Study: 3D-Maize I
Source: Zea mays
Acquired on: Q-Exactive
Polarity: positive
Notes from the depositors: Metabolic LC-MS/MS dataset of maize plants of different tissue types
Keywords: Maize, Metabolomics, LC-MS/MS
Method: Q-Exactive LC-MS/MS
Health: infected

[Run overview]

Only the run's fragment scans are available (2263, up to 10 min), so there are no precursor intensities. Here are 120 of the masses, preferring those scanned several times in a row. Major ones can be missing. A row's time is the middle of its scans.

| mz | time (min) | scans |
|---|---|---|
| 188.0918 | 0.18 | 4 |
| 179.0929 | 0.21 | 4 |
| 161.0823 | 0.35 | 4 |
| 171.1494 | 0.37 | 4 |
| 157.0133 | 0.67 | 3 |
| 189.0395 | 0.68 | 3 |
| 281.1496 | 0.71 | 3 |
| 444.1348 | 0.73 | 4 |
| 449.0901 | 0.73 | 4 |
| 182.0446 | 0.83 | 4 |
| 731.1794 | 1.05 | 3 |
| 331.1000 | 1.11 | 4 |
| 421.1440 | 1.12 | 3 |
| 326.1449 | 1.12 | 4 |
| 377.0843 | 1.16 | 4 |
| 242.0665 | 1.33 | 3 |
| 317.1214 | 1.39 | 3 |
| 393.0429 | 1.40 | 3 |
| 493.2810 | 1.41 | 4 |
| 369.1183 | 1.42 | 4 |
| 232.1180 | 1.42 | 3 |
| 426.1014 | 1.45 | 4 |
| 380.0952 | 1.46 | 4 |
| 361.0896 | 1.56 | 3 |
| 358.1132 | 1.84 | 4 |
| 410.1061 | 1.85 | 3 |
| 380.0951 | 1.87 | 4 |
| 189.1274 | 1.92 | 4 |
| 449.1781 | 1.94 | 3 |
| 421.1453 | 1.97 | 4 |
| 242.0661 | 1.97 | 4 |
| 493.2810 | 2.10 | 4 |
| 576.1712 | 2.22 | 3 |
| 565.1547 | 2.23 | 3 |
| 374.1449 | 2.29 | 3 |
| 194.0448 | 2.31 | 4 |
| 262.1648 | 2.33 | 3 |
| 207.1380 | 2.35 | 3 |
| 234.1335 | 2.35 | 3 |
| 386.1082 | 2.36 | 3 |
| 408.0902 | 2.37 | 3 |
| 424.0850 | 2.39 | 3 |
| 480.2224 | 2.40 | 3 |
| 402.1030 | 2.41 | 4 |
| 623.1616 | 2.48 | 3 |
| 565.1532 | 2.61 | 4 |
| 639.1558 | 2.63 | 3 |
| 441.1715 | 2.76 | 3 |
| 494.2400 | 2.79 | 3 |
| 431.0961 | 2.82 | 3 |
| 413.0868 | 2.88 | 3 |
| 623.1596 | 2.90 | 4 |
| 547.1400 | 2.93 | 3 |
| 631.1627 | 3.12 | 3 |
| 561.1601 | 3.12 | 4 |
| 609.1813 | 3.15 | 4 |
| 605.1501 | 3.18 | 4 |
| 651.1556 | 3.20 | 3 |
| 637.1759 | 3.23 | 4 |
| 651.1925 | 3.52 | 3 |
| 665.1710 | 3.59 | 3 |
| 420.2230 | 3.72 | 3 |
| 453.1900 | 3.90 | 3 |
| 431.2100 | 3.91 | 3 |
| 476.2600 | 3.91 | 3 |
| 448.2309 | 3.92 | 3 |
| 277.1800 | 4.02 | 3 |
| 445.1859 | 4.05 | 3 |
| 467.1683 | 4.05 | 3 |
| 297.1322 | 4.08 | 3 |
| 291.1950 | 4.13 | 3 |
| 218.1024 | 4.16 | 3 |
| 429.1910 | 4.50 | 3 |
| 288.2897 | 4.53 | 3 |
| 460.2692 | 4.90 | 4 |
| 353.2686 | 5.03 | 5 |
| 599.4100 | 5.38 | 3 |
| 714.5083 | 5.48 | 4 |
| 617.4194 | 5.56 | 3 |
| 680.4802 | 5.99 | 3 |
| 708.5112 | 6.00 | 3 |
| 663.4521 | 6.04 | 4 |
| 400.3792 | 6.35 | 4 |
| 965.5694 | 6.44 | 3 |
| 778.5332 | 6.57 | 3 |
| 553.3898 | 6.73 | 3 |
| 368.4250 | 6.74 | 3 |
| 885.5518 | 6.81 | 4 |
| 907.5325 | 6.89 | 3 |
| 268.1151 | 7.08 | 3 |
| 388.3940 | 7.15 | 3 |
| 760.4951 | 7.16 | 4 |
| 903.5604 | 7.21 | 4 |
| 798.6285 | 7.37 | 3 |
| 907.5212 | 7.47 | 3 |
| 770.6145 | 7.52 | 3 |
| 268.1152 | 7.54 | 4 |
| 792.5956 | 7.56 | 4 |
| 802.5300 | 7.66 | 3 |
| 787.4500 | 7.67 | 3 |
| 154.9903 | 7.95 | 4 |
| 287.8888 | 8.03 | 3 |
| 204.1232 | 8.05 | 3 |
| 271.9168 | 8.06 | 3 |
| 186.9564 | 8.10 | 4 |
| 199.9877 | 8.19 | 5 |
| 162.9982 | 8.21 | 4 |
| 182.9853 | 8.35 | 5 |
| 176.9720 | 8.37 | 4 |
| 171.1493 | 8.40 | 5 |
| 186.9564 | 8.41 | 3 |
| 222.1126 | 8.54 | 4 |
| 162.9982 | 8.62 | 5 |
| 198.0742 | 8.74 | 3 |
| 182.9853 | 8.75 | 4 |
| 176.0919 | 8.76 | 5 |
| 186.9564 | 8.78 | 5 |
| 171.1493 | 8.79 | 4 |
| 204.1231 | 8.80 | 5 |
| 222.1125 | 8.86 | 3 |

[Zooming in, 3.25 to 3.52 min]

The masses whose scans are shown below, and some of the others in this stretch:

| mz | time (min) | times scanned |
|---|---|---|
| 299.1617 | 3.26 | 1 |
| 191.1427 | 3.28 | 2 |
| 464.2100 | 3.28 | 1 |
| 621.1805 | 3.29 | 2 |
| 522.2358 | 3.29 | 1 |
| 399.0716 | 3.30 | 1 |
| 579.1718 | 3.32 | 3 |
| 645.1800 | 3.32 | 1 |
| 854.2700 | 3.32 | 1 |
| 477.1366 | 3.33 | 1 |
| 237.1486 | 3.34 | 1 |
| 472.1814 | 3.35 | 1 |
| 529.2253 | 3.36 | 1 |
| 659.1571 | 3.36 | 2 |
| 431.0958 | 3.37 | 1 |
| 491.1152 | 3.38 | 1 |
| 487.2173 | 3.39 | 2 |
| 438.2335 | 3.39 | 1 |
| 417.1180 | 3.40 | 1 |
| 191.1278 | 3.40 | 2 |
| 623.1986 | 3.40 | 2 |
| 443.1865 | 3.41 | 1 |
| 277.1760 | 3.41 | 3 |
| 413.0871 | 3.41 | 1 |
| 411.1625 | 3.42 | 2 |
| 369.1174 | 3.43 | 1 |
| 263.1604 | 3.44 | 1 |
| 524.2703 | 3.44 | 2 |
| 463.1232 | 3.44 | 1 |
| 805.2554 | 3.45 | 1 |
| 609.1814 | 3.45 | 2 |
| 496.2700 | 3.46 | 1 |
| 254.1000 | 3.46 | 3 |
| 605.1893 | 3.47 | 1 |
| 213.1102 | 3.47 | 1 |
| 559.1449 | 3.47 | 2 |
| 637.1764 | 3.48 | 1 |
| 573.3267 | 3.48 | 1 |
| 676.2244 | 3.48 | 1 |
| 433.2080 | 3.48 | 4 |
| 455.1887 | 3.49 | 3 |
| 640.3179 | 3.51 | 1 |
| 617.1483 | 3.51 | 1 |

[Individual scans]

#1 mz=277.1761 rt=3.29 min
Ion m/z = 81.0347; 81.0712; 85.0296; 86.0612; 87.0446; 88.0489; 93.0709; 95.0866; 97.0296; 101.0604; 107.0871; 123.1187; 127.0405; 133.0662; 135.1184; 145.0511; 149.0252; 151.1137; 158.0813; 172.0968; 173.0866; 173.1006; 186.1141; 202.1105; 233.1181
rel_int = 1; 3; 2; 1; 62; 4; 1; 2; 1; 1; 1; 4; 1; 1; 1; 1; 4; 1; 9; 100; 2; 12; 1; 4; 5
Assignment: Ion formula probably C12H25N2O5+.
Assigned peaks:
- m/z 87.0446 C4H7O2+
- m/z 158.0813 C7H12NO3+
- m/z 172.0968 C8H14NO3+

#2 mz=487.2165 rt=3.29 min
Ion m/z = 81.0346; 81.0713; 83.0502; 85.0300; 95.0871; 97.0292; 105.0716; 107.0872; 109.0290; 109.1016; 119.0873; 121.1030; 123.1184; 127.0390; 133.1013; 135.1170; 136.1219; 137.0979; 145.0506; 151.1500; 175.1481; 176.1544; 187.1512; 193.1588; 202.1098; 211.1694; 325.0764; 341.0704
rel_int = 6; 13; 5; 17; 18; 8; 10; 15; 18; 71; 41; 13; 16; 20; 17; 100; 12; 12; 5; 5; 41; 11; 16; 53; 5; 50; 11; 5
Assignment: Fragments with one fitting formula: 135.1170 C10H15+, 133.1013 C10H13+, 109.1016 C8H13+, 109.0290 C6H5O2+, 97.0292 C5H5O2+. Formula: undetermined. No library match.

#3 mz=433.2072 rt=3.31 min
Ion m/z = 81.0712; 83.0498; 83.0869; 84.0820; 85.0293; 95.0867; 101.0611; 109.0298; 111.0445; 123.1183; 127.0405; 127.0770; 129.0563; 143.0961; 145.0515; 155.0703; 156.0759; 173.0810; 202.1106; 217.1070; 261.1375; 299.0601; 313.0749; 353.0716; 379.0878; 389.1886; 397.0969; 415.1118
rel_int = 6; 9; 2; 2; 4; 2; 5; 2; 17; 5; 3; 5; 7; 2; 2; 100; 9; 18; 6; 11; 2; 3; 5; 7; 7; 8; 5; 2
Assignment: Ion C20H33O10+, likely [M+H]+ of C20H32O10; structure open. This scan alone may not settle the call.
Assigned peaks:
- m/z 83.0498 C5H7O+
- m/z 111.0445 C6H7O2+
- m/z 155.0703 C8H11O3+
- m/z 173.0810 C8H13O4+
- m/z 217.1070 C10H17O5+
Possible structures for C20H32O10 [M+H]+ (probability):
- 0.21 1,4,7,14,17,20-hexaoxacyclohexacosane-8,13,21,26-tetrone, O=C1CCCCC(=O)OCCOCCOC(=O)CCCCC(=O)OCCOCCO1
- 0.79 none of these

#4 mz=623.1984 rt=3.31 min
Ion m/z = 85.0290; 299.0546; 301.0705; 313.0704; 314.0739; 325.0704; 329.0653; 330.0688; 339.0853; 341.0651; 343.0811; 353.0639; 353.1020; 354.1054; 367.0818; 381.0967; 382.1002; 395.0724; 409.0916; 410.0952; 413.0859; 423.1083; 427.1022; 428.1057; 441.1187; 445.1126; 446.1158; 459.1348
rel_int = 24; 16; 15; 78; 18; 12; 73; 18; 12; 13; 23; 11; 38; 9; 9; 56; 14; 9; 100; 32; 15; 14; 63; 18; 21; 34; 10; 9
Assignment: Ion C29H35O15+, likely [M+H]+ of C29H34O15; structure open.
Assigned peaks:
- m/z 85.0290 C4H5O2+
- m/z 299.0546 C16H11O6+
- m/z 301.0705 C16H13O6+
- m/z 313.0704 C17H13O6+
- m/z 325.0704 C18H13O6+
- m/z 329.0653 C17H13O7+
- m/z 339.0853 C19H15O6+
- m/z 341.0651 C18H13O7+
- m/z 343.0811 C18H15O7+
- m/z 353.1020 C20H17O6+
- m/z 367.0818 C20H15O7+
- m/z 381.0967 C21H17O7+
- m/z 413.0859 C21H17O9+
- m/z 427.1022 C22H19O9+
- m/z 441.1187 C23H21O9+
- m/z 445.1126 C22H21O10+
- m/z 459.1348 C16H27O15+

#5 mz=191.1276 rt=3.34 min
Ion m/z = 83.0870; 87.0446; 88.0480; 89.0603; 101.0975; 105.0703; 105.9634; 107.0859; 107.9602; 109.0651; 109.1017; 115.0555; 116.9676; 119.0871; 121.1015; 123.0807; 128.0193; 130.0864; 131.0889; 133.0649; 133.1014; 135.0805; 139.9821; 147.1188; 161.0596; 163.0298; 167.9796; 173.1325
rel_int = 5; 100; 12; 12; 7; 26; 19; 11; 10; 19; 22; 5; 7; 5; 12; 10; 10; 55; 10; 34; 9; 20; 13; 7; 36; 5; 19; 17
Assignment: Ion C9H19O4+, likely [M+H]+ of C9H18O4; structure open.

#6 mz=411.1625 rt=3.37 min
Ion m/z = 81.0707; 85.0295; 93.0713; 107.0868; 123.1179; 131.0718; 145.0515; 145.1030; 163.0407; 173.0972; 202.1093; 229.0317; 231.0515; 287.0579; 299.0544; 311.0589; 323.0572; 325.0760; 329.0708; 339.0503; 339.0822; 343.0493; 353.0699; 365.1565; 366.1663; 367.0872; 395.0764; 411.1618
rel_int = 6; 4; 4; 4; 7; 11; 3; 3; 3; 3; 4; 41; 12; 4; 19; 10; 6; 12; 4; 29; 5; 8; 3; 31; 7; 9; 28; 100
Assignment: Ion formula probably C18H28NaO9+. This ion alone may not settle the call.

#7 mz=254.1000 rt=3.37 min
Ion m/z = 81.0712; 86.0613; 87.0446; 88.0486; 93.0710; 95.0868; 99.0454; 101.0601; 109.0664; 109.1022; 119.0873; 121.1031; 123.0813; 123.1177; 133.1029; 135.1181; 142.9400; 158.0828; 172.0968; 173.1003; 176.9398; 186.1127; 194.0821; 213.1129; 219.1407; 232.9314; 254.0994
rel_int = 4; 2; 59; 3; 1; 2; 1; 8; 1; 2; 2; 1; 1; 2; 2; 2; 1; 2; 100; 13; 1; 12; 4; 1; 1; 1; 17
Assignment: [M+Na]+ of C10H17NO5; best candidate, uncertain: 2-[acetyl(2-acetyloxyethyl)amino]ethyl acetate, CC(=O)OCCN(CCOC(C)=O)C(C)=O. Class: Carboxylic acids and derivatives.
Assigned peaks:
- m/z 87.0446 C4H7O2+
- m/z 101.0601 C5H9O2+
- m/z 172.0968 C8H14NO3+ (C2H3NaO2 lost)
- m/z 186.1127 C9H16NO3+ (CHNaO2 lost)
- m/z 254.0994 C10H17NNaO5+ precursor
Possible structures for C10H17NO5 [M+Na]+ (probability):
- 0.64 2-[acetyl(2-acetyloxyethyl)amino]ethyl acetate, CC(=O)OCCN(CCOC(C)=O)C(C)=O
- 0.36 none of these

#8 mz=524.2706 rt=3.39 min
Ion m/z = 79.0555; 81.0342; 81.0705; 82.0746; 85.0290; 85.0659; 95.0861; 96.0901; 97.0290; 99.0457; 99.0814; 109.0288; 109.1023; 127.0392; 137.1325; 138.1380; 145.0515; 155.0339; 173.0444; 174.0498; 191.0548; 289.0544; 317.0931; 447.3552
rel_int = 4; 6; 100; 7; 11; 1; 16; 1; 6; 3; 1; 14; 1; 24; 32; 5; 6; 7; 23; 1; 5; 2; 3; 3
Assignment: Level 3: related to the [M+NH4]+ ion of Geranyl 6-O-alpha-L-arabinofuranosyl-beta-D-glucopyranoside, CC(C)=CCCC(C)=CCOC1OC(COC2OC(CO)C(O)C2O)C(O)C(O)C1O, with +C2H2O2 (+58.0055 Da). 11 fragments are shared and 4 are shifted. So [M+NH4]+ of C23H38O12. The link is tentative.
Assigned peaks:
- m/z 81.0342 C5H5O+
- m/z 81.0705 C6H9+
- m/z 85.0290 C4H5O2+
- m/z 95.0861 C7H11+
- m/z 97.0290 C5H5O2+
- m/z 109.0288 C6H5O2+
- m/z 109.1023 C8H13+
- m/z 127.0392 C6H7O3+
- m/z 137.1325 C10H17+
- m/z 155.0339 C7H7O4+
- m/z 173.0444 C7H9O5+
- m/z 191.0548 C7H11O6+

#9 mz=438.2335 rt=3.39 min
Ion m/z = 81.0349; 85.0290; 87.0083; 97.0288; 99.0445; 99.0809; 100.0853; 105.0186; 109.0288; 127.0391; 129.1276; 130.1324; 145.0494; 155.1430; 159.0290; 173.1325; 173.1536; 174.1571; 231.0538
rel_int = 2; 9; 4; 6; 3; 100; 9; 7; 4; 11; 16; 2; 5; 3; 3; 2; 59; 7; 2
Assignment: Ion C19H36NO10+, likely [M+NH4]+ of C19H32O10; structure open.
Assigned peaks:
- m/z 85.0290 C4H5O2+
- m/z 97.0288 C5H5O2+
- m/z 99.0809 C6H11O+
- m/z 105.0186 C3H5O4+
- m/z 109.0288 C6H5O2+
- m/z 127.0391 C6H7O3+
- m/z 129.1276 C8H17O+
- m/z 145.0494 C6H9O4+
- m/z 173.1536 C10H21O2+

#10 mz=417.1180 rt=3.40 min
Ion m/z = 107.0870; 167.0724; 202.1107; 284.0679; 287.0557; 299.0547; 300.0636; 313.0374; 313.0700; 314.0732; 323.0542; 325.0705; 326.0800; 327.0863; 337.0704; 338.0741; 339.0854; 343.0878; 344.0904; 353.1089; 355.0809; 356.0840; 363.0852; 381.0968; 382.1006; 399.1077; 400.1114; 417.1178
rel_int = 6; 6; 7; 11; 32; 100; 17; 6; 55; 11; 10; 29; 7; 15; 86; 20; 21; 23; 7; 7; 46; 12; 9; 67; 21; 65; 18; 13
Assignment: Tentatively CC1OC(c2c(O)cc(O)c3c(=O)cc(-c4ccc(O)c(O)c4)oc23)CC(O)C1O or a related isomer (C21H20O9, [M+H]+). Class: Flavonoids.
Assigned peaks:
- m/z 284.0679 C16H12O5+•
- m/z 287.0557 C15H11O6+
- m/z 299.0547 C16H11O6+
- m/z 300.0636 C16H12O6+•
- m/z 313.0700 C17H13O6+
- m/z 323.0542 C18H11O6+
- m/z 325.0705 C18H13O6+ (C3H8O3 lost)
- m/z 327.0863 C18H15O6+ (C3H6O3 lost)
- m/z 337.0704 C19H13O6+
- m/z 339.0854 C19H15O6+ (C2H6O3 lost)
- m/z 355.0809 C19H15O7+ (C2H6O2 lost)
- m/z 363.0852 C21H15O6+ (3 H2O lost)
- m/z 381.0968 C21H17O7+ (2 H2O lost)
- m/z 399.1077 C21H19O8+ (H2O lost)
- m/z 417.1178 C21H21O9+ precursor
Possible structures for C21H20O9 [M+H]+ (probability):
- 0.13 CC1OC(c2c(O)cc(O)c3c(=O)cc(-c4ccc(O)c(O)c4)oc23)CC(O)C1O
- 0.04 CC1OC(c2c(O)cc3oc(-c4ccc(O)c(O)c4)cc(=O)c3c2O)CC(O)C1O
- 0.83 none of these

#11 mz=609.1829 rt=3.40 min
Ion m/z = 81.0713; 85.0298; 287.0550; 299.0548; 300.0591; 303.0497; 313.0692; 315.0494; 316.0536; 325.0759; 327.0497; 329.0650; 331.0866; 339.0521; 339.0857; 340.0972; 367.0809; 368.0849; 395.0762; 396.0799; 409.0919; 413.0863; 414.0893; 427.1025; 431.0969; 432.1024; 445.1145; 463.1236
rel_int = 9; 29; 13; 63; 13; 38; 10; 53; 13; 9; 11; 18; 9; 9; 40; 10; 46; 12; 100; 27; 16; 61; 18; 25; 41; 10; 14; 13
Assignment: Composition C28H33O15+; not identified further. Class: Flavonoids.
Assigned peaks:
- m/z 287.0550 C15H11O6+
- m/z 299.0548 C16H11O6+
- m/z 303.0497 C15H11O7+
- m/z 315.0494 C16H11O7+
- m/z 325.0759 C11H17O11+
- m/z 327.0497 C17H11O7+
- m/z 329.0650 C17H13O7+
- m/z 331.0866 C10H19O12+
- m/z 339.0521 C18H11O7+
- m/z 339.0857 C19H15O6+
- m/z 367.0809 C20H15O7+
- m/z 413.0863 C21H17O9+
- m/z 427.1025 C22H19O9+
- m/z 431.0969 C21H19O10+
- m/z 445.1145 C22H21O10+
- m/z 463.1236 C22H23O11+

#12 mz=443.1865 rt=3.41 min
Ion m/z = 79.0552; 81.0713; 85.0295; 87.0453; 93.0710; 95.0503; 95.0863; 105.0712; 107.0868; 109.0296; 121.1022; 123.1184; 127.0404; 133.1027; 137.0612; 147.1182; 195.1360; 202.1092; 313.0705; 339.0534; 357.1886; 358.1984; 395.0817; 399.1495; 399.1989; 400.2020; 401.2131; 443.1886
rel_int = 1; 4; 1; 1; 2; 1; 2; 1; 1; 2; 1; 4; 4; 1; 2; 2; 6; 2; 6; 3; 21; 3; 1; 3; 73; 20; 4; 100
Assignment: Ion C19H32NaO10+, likely [M+Na]+ of C19H32O10; structure open. This ion alone may not settle the call.
Assigned peaks:
- m/z 195.1360 C10H20NaO2+
- m/z 357.1886 C16H30NaO7+ (C3H2O3 lost)
- m/z 399.1989 C18H32NaO8+ (CO2 lost)
- m/z 443.1886 C19H32NaO10+ precursor

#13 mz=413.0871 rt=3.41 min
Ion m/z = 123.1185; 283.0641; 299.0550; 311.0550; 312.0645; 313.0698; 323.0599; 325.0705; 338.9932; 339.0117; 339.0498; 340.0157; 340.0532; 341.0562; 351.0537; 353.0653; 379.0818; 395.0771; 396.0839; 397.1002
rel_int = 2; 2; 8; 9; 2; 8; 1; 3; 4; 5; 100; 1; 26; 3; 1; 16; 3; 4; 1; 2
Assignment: Ion C21H17O9+, likely [M+H]+ of C21H16O9; structure open.
Assigned peaks:
- m/z 299.0550 C16H11O6+
- m/z 311.0550 C17H11O6+
- m/z 313.0698 C17H13O6+
- m/z 339.0498 C18H11O7+ (C3H6O2 lost)
- m/z 353.0653 C19H13O7+ (C2H4O2 lost)
- m/z 395.0771 C21H15O8+ (H2O lost)

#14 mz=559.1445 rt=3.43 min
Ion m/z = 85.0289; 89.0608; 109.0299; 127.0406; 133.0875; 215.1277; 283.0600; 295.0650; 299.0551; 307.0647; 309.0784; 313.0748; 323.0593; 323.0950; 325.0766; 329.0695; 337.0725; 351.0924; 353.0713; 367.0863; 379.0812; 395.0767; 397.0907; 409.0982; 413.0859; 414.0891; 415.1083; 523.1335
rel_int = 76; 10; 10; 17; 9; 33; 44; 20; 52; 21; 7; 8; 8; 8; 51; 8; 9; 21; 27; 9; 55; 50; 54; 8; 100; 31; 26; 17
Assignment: Ion formula probably C27H27O13+. This scan alone may not settle the call.
Assigned peaks:
- m/z 85.0289 C4H5O2+
- m/z 89.0608 C4H9O2+
- m/z 215.1277 C11H19O4+
- m/z 283.0600 C16H11O5+
- m/z 295.0650 C10H15O10+
- m/z 299.0551 C16H11O6+
- m/z 325.0766 C11H17O11+
- m/z 337.0725 C19H13O6+
- m/z 351.0924 C13H19O11+
- m/z 353.0713 C12H17O12+
- m/z 367.0863 C13H19O12+
- m/z 379.0812 C21H15O7+
- m/z 395.0767 C21H15O8+
- m/z 397.0907 C21H17O8+
- m/z 409.0982 C15H21O13+
- m/z 413.0859 C21H17O9+
Possible structures for C27H30O15 [M+H-2H2O]+ (probability):
- 0.06 Vicenin 2, O=c1cc(-c2ccc(O)cc2)oc2c(C3OC(CO)C(O)C(O)C3O)c(O)c(C3OC(CO)C(O)C(O)C3O)c(O)c12
- 0.05 O=c1c(-c2ccc(O)cc2)coc2c(C3OC(CO)C(O)C(O)C3O)c(O)c(C3OC(CO)C(O)C(O)C3O)c(O)c12
- 0.89 none of these

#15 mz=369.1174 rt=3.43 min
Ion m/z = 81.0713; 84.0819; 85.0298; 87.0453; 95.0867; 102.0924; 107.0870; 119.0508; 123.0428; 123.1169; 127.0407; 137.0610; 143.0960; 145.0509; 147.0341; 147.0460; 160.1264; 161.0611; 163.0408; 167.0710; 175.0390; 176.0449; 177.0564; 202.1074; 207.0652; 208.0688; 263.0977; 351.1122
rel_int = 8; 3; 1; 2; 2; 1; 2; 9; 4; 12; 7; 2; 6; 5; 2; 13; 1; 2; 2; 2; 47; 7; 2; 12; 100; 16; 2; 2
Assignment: Precursor loses C6H10O5 to 207.0652. Fragments with one fitting formula: 123.1169 C9H15+. Formula: undetermined. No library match.

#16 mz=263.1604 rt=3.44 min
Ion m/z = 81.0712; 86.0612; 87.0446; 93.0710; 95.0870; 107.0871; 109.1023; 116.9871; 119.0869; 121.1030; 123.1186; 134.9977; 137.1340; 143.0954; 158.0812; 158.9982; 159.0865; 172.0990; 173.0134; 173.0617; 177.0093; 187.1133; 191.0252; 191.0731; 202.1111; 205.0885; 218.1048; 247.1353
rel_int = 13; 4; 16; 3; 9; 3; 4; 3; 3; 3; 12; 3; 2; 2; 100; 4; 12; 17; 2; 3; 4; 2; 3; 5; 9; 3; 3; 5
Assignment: Ion formula probably C14H24NaO3+. The call may need more than this one scan. Some main peaks are unassigned, so the spectrum may be mixed.

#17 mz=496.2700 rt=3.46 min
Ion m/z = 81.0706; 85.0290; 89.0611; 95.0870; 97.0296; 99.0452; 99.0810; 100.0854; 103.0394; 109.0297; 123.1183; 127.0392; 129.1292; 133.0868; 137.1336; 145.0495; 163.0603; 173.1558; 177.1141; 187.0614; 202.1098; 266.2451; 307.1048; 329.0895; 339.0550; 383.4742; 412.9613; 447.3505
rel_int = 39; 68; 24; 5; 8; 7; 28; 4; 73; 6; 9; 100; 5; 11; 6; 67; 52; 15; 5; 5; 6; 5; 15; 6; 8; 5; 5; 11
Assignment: Ranked ion formulas (unconfirmed): C29H38NO6+ 0.61. Under C29H38NO6+: assigned product ions: 187.0614 C8H11O5+, 163.0603 C6H11O5+, 145.0495 C6H9O4+, 137.1336 C10H17+, 127.0392 C6H7O3+, 103.0394 C4H7O3+, 99.0810 C6H11O+, 85.0290 C4H5O2+, 81.0706 C6H9+. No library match.

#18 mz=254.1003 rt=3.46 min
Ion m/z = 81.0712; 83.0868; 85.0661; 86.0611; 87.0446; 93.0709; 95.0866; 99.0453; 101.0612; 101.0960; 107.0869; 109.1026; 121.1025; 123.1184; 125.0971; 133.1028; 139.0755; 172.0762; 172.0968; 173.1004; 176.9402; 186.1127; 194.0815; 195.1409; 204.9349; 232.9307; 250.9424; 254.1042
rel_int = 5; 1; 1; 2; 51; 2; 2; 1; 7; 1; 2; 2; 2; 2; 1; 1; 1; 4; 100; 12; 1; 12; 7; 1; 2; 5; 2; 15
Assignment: Ion C10H17NNaO5+, likely [M+Na]+ of C10H17NO5; structure open. Class: Carboxylic acids and derivatives. This ion alone may not settle the call.
Assigned peaks:
- m/z 87.0446 C4H7O2+
- m/z 172.0968 C8H14NO3+ (C2H3NaO2 lost)
- m/z 186.1127 C9H16NO3+ (CHNaO2 lost)
- m/z 194.0815 C10H12NO3+

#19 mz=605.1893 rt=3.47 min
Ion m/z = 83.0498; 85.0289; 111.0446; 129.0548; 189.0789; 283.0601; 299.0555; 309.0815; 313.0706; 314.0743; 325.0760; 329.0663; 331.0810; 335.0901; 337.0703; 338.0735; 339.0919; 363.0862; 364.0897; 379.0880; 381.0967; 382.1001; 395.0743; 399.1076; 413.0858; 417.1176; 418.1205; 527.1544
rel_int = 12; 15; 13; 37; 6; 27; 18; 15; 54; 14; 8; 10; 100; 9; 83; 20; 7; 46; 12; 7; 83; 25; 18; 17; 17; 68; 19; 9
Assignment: Ion C29H33O14+, likely [M+H]+ of C29H32O14; structure open.
Assigned peaks:
- m/z 83.0498 C5H7O+
- m/z 85.0289 C4H5O2+
- m/z 111.0446 C6H7O2+
- m/z 129.0548 C6H9O3+
- m/z 283.0601 C16H11O5+
- m/z 299.0555 C16H11O6+
- m/z 309.0815 C11H17O10+
- m/z 313.0706 C17H13O6+
- m/z 325.0760 C11H17O11+
- m/z 329.0663 C17H13O7+
- m/z 331.0810 C17H15O7+
- m/z 337.0703 C19H13O6+
- m/z 339.0919 C12H19O11+
- m/z 363.0862 C21H15O6+
- m/z 379.0880 C14H19O12+
- m/z 381.0967 C21H17O7+
- m/z 399.1076 C21H19O8+
- m/z 413.0858 C21H17O9+
- m/z 417.1176 C21H21O9+
- m/z 527.1544 C27H27O11+ (C2H6O3 lost)

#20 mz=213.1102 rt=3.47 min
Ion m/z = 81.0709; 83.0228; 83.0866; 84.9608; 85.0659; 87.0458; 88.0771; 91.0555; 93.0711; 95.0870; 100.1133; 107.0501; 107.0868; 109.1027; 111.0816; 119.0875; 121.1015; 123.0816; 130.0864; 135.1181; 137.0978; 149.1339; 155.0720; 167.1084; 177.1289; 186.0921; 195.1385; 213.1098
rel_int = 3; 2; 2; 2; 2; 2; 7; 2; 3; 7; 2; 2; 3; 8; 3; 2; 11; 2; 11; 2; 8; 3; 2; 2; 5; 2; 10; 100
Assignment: Elutes with scan 5, and the two masses fit one molecule, C9H18O4, as [M+H]+ there and [M+Na]+ here. The ion is then C9H18NaO4+.

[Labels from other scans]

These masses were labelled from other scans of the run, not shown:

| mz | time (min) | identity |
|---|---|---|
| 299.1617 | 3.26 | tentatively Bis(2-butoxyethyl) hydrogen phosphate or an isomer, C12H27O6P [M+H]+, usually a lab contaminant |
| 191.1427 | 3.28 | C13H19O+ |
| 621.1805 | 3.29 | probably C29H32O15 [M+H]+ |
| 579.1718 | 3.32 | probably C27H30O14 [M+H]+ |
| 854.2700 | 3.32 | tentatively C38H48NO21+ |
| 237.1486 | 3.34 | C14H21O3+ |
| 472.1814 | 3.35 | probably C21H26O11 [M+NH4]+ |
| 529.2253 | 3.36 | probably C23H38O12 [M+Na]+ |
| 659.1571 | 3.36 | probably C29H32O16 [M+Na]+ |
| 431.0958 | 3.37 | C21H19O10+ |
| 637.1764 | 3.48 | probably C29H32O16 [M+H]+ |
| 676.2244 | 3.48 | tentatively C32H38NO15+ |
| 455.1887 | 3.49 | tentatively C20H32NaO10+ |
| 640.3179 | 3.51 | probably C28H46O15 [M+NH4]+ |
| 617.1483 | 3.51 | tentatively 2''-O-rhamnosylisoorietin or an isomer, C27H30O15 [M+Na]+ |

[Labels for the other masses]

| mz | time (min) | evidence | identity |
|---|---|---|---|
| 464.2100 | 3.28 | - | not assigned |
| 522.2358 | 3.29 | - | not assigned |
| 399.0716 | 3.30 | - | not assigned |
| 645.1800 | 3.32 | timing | probably [M+Na]+ of the molecule that gives 623.1986 (C29H34O15) |
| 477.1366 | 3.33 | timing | probably [M+Na]+ of the molecule that gives 472.1814 (C21H26O11) |
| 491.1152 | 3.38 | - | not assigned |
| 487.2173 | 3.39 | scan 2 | not assigned |
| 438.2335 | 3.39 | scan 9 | probably C19H32O10 [M+NH4]+ |
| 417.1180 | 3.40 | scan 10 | tentatively CC1OC(c2c(O)cc(O)c3c(=O)cc(-c4ccc(O)c(O)c4)oc23)CC(O)C1O or an isomer, C21H20O9 [M+H]+ |
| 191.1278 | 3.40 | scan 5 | probably C9H18O4 [M+H]+ |
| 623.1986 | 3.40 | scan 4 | probably C29H34O15 [M+H]+ |
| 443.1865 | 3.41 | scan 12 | probably C19H32O10 [M+Na]+ |
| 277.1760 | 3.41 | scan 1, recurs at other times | tentatively C12H25N2O5+ (perhaps background, or a peak's tail) |
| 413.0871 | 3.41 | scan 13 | probably C21H16O9 [M+H]+ |
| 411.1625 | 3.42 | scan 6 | tentatively C18H28NaO9+ |
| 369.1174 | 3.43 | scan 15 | not assigned |
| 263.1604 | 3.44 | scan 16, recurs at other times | tentatively C14H24NaO3+ (the spectrum may be mixed) (perhaps background, or a peak's tail) |
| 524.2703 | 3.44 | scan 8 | probably C23H38O12 [M+NH4]+ |
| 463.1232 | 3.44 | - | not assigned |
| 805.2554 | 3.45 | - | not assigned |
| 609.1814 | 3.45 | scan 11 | C28H33O15+ |
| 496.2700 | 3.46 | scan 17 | not assigned |
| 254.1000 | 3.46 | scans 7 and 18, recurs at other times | tentatively 2-[acetyl(2-acetyloxyethyl)amino]ethyl acetate, C10H17NO5 [M+Na]+, usually a lab contaminant (perhaps background, or a peak's tail) |
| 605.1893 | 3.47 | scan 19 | probably C29H32O14 [M+H]+ |
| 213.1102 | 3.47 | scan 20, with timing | probably [M+Na]+ of the molecule that gives 191.1278 (C9H18O4) |
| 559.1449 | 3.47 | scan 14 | tentatively C27H27O13+ |
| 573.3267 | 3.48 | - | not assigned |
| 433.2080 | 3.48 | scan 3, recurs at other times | probably C20H32O10 [M+H]+ (perhaps background, or a peak's tail) |

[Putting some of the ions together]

- At 3.35 min, 2 masses probably come from one molecule, C21H26O11: 472.1814 [M+NH4]+ and 477.1366 [M+Na]+.
- At 3.40 min, 2 masses probably come from one molecule, C9H18O4: 191.1278 [M+H]+ and 213.1102 [M+Na]+.
- At 3.40 min, 2 masses probably come from one molecule, C29H34O15: 623.1986 [M+H]+ and 645.1800 [M+Na]+.